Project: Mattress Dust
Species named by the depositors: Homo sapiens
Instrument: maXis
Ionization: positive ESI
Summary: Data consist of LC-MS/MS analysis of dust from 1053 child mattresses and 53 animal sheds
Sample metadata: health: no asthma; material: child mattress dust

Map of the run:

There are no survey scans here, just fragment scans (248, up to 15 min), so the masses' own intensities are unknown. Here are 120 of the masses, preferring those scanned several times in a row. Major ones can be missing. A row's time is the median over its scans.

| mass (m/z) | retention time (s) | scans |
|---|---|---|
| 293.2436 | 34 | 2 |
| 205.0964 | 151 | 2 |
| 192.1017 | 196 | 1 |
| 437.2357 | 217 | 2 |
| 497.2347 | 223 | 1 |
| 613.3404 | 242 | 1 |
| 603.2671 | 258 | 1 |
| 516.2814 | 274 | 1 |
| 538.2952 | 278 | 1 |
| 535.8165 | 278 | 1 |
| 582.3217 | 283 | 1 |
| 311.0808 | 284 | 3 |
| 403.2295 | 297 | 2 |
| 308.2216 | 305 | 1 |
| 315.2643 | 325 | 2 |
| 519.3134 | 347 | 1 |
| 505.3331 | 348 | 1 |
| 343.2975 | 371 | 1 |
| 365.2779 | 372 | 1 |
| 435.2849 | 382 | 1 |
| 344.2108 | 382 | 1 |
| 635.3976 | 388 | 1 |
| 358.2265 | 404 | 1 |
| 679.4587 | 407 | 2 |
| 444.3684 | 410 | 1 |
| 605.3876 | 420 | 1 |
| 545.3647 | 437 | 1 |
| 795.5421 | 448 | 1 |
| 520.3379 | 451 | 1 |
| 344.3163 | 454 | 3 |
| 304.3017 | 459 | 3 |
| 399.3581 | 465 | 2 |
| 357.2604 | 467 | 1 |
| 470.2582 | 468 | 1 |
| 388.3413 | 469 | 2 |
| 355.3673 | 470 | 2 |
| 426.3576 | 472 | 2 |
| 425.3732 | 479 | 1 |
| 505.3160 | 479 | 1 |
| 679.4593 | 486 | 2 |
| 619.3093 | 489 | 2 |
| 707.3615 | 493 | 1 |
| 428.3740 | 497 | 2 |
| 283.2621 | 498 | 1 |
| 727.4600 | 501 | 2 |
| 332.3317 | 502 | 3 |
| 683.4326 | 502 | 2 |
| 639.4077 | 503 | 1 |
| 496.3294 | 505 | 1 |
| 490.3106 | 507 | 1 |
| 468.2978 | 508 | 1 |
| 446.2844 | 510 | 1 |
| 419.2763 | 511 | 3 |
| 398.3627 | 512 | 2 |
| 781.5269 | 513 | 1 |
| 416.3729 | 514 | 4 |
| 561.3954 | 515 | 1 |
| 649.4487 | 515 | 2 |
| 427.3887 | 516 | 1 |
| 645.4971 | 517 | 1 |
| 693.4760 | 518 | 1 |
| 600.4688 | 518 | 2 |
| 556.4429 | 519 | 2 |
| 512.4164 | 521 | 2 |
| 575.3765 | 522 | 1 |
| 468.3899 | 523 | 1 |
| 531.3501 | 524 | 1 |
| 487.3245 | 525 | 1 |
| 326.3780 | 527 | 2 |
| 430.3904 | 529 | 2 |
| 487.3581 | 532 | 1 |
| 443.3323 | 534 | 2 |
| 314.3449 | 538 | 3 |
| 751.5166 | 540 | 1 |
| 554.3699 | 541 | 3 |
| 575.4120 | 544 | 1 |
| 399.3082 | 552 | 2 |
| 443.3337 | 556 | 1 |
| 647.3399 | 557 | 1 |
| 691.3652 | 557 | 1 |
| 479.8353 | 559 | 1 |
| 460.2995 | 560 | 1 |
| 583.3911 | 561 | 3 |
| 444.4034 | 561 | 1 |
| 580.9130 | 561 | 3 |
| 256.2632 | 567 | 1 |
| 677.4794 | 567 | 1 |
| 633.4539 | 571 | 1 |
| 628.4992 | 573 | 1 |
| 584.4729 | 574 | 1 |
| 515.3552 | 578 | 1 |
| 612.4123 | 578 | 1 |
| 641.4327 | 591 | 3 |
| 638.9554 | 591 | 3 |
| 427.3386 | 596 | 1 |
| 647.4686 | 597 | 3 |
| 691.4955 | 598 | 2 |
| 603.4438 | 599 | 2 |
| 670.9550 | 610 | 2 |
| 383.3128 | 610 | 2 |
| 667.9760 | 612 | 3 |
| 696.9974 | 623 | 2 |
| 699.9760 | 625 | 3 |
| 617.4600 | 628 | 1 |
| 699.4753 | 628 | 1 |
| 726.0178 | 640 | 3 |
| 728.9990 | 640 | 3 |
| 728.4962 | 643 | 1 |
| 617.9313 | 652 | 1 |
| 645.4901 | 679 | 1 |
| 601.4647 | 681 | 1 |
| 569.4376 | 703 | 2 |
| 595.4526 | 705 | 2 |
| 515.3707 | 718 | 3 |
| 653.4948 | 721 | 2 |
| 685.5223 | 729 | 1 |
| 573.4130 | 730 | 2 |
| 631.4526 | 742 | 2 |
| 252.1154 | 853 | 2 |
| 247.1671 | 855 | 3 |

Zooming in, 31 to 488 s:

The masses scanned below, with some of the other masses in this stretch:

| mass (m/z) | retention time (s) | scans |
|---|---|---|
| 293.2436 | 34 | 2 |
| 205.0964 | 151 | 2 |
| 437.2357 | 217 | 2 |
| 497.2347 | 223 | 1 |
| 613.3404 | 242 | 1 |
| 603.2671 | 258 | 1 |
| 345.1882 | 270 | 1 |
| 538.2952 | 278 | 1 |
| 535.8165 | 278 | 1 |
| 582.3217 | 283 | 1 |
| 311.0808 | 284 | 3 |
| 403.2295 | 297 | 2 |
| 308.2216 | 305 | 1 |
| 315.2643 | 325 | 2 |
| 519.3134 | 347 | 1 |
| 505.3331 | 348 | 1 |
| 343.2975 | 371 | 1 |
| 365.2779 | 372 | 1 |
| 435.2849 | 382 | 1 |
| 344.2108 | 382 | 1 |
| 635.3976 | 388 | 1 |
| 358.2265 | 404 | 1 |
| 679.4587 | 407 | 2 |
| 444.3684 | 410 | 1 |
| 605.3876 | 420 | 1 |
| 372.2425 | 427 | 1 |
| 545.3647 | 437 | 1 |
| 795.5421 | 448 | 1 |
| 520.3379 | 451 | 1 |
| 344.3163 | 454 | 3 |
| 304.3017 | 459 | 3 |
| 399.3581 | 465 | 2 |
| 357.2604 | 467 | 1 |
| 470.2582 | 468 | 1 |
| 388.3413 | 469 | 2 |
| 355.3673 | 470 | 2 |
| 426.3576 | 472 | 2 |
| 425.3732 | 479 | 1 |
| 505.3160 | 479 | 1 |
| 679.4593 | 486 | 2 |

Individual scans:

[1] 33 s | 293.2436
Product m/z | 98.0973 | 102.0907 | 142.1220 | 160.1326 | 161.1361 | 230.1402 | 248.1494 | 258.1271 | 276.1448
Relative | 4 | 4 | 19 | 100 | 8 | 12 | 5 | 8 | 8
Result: Best structure, with high confidence: Edetol, CC(O)CN(CCN(CC(C)O)CC(C)O)CC(C)O (C14H32N2O4, [M+H]+). Class: Organonitrogen compounds.
Ranked candidates for C14H32N2O4 [M+H]+: Edetol, CC(O)CN(CCN(CC(C)O)CC(C)O)CC(C)O 92%; something else 8%
Peak assignments: m/z 98.0973 C6H12N+; m/z 102.0907 C5H12NO+; m/z 142.1220 C8H16NO+; m/z 160.1326 C8H18NO2+ (piece *CCN(CC(C)O)CC(C)O)

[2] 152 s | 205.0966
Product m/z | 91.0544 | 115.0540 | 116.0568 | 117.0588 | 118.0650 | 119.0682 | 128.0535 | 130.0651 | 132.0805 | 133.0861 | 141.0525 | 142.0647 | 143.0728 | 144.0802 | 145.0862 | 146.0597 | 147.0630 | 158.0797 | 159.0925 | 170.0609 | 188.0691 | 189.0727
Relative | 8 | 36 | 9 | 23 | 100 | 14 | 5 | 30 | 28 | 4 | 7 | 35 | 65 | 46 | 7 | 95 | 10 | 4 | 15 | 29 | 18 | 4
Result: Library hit: Tryptophan; C11H12N2O2; [M+H]+; NC(Cc1c[nH]c2ccccc12)C(=O)O.
Peak assignments: m/z 91.0544 C7H7+; m/z 115.0540 C9H7+ (loss of C2H6N2O2); m/z 118.0650 C8H8N+ (piece *c1c[nH]c2ccccc12); m/z 130.0651 C9H8N+ indolylmethyl (quinolinium); m/z 132.0805 C9H10N+ (piece *Cc1c[nH]c2ccccc12); m/z 142.0647 C10H8N+ (loss of CH5NO2); m/z 144.0802 C10H10N+ (loss of CH3NO2); m/z 146.0597 C9H8NO+ (loss of C2H5NO); m/z 159.0925 C10H11N2+ tryptophan immonium; m/z 170.0609 C11H8NO+ (loss of H2O + NH3); m/z 188.0691 C11H10NO2+ (loss of NH3)

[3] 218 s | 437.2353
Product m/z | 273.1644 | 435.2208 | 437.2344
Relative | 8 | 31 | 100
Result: The ion is C18H38NaO10+. Another ion of the same compound would help confirm this.

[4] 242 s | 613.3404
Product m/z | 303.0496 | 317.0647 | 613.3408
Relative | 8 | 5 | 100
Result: The ion is C26H54NaO14+. Another ion of the same compound would help confirm this.

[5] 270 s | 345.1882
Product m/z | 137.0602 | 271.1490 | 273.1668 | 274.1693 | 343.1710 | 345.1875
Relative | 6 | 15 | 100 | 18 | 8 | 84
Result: [M+Na]+ of C15H30O7; a weak lead is CCCCOCCOCCOCCOCCOCCC(=O)O or something close to it.
Ranked candidates for C15H30O7 [M+Na]+: CCCCOCCOCCOCCOCCOCCC(=O)O 41%; something else 59%
Peak assignments: m/z 137.0602 C8H9O2+; m/z 271.1490 C12H24NaO5+ (loss of C3H6O2); m/z 345.1875 C15H30NaO7+ (precursor)

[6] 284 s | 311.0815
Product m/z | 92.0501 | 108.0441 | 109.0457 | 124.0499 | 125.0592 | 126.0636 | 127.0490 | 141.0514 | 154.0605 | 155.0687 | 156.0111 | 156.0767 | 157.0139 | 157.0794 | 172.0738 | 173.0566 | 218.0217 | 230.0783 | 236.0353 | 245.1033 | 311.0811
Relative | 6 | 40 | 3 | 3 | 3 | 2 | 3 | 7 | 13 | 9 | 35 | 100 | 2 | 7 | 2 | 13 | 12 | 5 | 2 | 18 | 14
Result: [M+H]+ of C12H14N4O4S, probably Sulfadimethoxine, COc1cc(NS(=O)(=O)c2ccc(N)cc2)nc(OC)n1. Class: Benzene and substituted derivatives.
Ranked candidates for C12H14N4O4S [M+H]+: Sulfadimethoxine, COc1cc(NS(=O)(=O)c2ccc(N)cc2)nc(OC)n1 78%; sulphamoprine, COc1cc(OC)nc(NS(=O)(=O)c2ccc(N)cc2)n1 9%; Sulfadoxine, COc1ncnc(NS(=O)(=O)c2ccc(N)cc2)c1OC 5%; something else 8%
Peak assignments: m/z 92.0501 C6H6N+ (piece *c1ccc(N)cc1); m/z 108.0441 C6H6NO+; m/z 154.0605 C6H8N3O2+ (piece *Nc1cc(OC)nc(OC)n1); m/z 156.0111 C6H6NO2S+ (piece *S(=O)(=O)c1ccc(N)cc1); m/z 156.0767 C6H10N3O2+ (piece *Nc1cc(OC)nc(OC)n1); m/z 173.0566 C6H9N2O4+; m/z 245.1033 C12H13N4O2+ (loss of H2O2S); m/z 311.0811 C12H15N4O4S+ (precursor)

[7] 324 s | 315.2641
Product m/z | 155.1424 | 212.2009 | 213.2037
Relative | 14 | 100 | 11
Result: Tentatively 2-[3-(decanoylamino)propyl-dimethylazaniumyl]acetate, CCCCCCCCCC(=O)NCCC[N+](C)(C)CC(=O)[O-] (C17H34N2O3, [M+H]+).
Ranked candidates for C17H34N2O3 [M+H]+: 2-[3-(decanoylamino)propyl-dimethylazaniumyl]acetate, CCCCCCCCCC(=O)NCCC[N+](C)(C)CC(=O)[O-] 54%; something else 46%
Peak assignments: m/z 155.1424 C10H19O+; m/z 212.2009 C13H26NO+

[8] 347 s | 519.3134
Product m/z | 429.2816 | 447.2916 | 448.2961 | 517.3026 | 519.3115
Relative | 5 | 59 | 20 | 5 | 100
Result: Likely formula C24H48O10 ([M+Na]+, ion C24H48NaO10+). Class: Carboxylic acids and derivatives. A better scan would help confirm this.
Ranked candidates for C24H48O10 [M+Na]+: CC(O)COC(C)COC(C)COC(C)COC(C)COC(C)COC(C)COCCC(=O)O 16%; CC(O)COC(C)COC(C)COC(C)COC(C)COC(C)COC(C)COC(C)C(=O)O (in silico) 3%; something else 81%

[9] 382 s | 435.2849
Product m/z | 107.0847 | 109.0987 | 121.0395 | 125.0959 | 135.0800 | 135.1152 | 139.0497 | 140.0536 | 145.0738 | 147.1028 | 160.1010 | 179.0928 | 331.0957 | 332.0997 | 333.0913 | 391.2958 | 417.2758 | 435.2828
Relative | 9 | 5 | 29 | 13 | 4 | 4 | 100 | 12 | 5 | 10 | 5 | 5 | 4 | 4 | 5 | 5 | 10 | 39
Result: Likely formula C24H38N2O5 ([M+H]+, ion C24H39N2O5+).
Ranked candidates for C24H38N2O5 [M+H]+: O=C(O)CCCCCCCCCCCCCCCCC(=O)Nc1ncccc1C(=O)O (in silico) 11%; something else 89%
Peak assignments: m/z 107.0847 C8H11+; m/z 121.0395 C6H5N2O+; m/z 125.0959 C8H13O+; m/z 139.0497 C6H7N2O2+; m/z 147.1028 C7H15O3+; m/z 179.0928 C7H15O5+; m/z 391.2958 C23H39N2O3+ (loss of CO2); m/z 417.2758 C24H37N2O4+ (loss of H2O); m/z 435.2828 C24H39N2O5+ (precursor)

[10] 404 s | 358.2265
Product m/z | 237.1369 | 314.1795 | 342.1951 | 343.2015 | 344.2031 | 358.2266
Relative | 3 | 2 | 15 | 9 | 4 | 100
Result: Tentatively CNc1ccc(C(=C2C=CC(=[N+](C)C)C=C2)c2ccc(N(C)C)cc2)cc1 (C24H28N3, [M]+).
Ranked candidates for C24H28N3 [M]+: CNc1ccc(C(=C2C=CC(=[N+](C)C)C=C2)c2ccc(N(C)C)cc2)cc1 59%; something else 41%
Peak assignments: m/z 237.1369 C16H17N2+; m/z 342.1951 C23H24N3+ (loss of CH4); m/z 358.2266 C24H28N3+ (precursor)

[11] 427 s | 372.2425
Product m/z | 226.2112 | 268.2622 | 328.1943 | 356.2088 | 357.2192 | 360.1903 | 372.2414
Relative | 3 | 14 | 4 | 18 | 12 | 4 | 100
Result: [M]+ of C25H30N3, probably Gentian violet cation, CN(C)c1ccc(C(=C2C=CC(=[N+](C)C)C=C2)c2ccc(N(C)C)cc2)cc1. A better scan would help confirm this.
Ranked candidates: Gentian violet cation, CN(C)c1ccc(C(=C2C=CC(=[N+](C)C)C=C2)c2ccc(N(C)C)cc2)cc1 as [M]+ 77%; methylrosaniline, CN(C)c1ccc(C(O)(c2ccc(N(C)C)cc2)c2ccc(N(C)C)cc2)cc1 as [M+H-H2O]+ 4%; something else 19%
Peak assignments: m/z 356.2088 C24H26N3+ (loss of CH4); m/z 372.2414 C25H30N3+ (precursor)

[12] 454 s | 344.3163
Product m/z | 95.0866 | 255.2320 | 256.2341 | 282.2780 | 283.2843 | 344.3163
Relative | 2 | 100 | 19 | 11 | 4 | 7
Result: Ion formula probably C20H42NO3+.
Peak assignments: m/z 255.2320 C16H31O2+ (loss of C4H11NO); m/z 282.2780 C18H36NO+ (loss of C2H6O2); m/z 344.3163 C20H42NO3+ (precursor)

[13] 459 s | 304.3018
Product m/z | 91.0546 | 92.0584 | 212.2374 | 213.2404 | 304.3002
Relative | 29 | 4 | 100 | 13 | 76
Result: Benzododecinium, CCCCCCCCCCCC[N+](C)(C)Cc1ccccc1 or a close isomer (C21H38N, [M]+). Class: Benzene and substituted derivatives.
Peak assignments: m/z 91.0546 C7H7+; m/z 212.2374 C14H30N+ (loss of C7H8); m/z 304.3002 C21H38N+ (precursor)

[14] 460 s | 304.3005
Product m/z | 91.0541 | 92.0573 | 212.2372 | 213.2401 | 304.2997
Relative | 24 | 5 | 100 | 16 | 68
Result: Benzododecinium, CCCCCCCCCCCC[N+](C)(C)Cc1ccccc1 or a close isomer (C21H38N, [M]+). Class: Benzene and substituted derivatives.
Peak assignments: m/z 91.0541 C7H7+; m/z 212.2372 C14H30N+ (loss of C7H8); m/z 304.2997 C21H38N+ (precursor)

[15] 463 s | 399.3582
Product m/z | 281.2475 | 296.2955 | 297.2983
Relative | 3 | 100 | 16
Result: [M+H]+ of C23H46N2O3; probably pendecamaine, CCCCCCCCCCCCCCCC(=O)NCCC[N+](C)(C)CC(=O)[O-] or a near isomer. Class: Carboxylic acids and derivatives.
Peak assignments: m/z 296.2955 C19H38NO+

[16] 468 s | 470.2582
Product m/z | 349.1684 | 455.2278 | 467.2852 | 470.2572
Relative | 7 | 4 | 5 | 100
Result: Ion formula probably C33H32N3+.

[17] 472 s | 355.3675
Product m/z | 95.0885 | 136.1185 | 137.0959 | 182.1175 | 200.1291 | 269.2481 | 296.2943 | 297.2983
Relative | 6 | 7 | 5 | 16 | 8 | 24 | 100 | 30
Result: Likely formula C22H47N2O ([M]+, ion C22H47N2O+).
Ranked candidates for C22H47N2O [M]+: 3-(hexadecanoylamino)propyl-trimethylazanium, CCCCCCCCCCCCCCCC(=O)NCCC[N+](C)(C)C 50%; something else 50%
Peak assignments: m/z 137.0959 C9H13O+; m/z 296.2943 C19H38NO+ (loss of C3H9N)

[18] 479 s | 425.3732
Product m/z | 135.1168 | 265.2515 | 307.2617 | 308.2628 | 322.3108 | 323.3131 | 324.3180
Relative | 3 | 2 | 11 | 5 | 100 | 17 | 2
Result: [M+H]+ of C25H48N2O3; a weak lead is CCCCCCCCC=CCCCCCCCC(=O)NCCC[N+](C)(C)CC(=O)[O-] or something close to it.
Peak assignments: m/z 307.2617 C20H35O2+; m/z 322.3108 C21H40NO+

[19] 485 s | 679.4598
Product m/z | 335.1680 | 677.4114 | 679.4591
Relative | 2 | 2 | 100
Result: The ion is C33H68NaO12+. Another ion of the same compound would help confirm this.

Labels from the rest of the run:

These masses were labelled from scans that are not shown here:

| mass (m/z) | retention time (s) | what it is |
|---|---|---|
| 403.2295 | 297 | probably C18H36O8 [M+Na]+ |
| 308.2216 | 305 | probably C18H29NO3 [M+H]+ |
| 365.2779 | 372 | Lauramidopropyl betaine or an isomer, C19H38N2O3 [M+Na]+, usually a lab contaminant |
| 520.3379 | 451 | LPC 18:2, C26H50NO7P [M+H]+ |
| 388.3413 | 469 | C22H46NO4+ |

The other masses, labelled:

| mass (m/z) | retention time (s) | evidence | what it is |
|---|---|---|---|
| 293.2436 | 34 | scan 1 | Edetol, C14H32N2O4 [M+H]+, usually a lab contaminant |
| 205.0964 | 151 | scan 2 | putatively Tryptophan, C11H12N2O2 [M+H]+ |
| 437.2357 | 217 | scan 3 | probably C18H38NaO10+ |
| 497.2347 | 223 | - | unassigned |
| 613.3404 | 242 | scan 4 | probably C26H54NaO14+ |
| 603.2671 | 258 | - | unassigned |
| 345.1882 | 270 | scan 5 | tentatively CCCCOCCOCCOCCOCCOCCC(=O)O or an isomer, C15H30O7 [M+Na]+, usually a lab contaminant |
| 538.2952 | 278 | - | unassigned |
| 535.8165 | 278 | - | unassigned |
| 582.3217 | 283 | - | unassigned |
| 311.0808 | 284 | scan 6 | likely Sulfadimethoxine, C12H14N4O4S [M+H]+, often an added standard |
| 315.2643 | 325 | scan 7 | tentatively 2-[3-(decanoylamino)propyl-dimethylazaniumyl]acetate, C17H34N2O3 [M+H]+, usually a lab contaminant |
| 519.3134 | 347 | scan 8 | probably C24H48O10 [M+Na]+ |
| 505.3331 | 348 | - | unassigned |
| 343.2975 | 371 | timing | probably [M+H]+ of the molecule that gives 365.2779 (Lauramidopropyl betaine or an isomer), usually a lab contaminant |
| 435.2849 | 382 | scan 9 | probably C24H38N2O5 [M+H]+ |
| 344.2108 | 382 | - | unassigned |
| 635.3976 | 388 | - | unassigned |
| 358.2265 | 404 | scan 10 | tentatively CNc1ccc(C(=C2C=CC(=[N+](C)C)C=C2)c2ccc(N(C)C)cc2)cc1, C24H28N3 [M]+, usually a lab contaminant |
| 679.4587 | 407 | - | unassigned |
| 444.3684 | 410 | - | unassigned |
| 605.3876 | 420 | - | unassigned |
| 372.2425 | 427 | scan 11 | likely Gentian violet cation, C25H30N3 [M]+, usually a lab contaminant |
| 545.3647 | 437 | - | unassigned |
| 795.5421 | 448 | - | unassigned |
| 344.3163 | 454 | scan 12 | tentatively C20H42NO3+ |
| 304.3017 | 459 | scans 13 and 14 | Benzododecinium or an isomer, C21H38N [M]+, usually a lab contaminant |
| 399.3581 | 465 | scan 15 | likely pendecamaine or an isomer, C23H46N2O3 [M+H]+, usually a lab contaminant |
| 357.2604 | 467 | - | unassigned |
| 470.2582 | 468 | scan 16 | tentatively C33H32N3+ |
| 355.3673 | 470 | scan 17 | probably C22H47N2O [M]+ |
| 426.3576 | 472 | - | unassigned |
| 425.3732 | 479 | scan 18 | tentatively CCCCCCCCC=CCCCCCCCC(=O)NCCC[N+](C)(C)CC(=O)[O-] or an isomer, C25H48N2O3 [M+H]+, usually a lab contaminant |
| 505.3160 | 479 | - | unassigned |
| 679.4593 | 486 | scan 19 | probably C33H68NaO12+ |

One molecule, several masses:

- At 372 s, 2 masses probably come from one molecule, Lauramidopropyl betaine or an isomer (C19H38N2O3), usually a lab contaminant: 365.2779 [M+Na]+ and 343.2975 [M+H]+.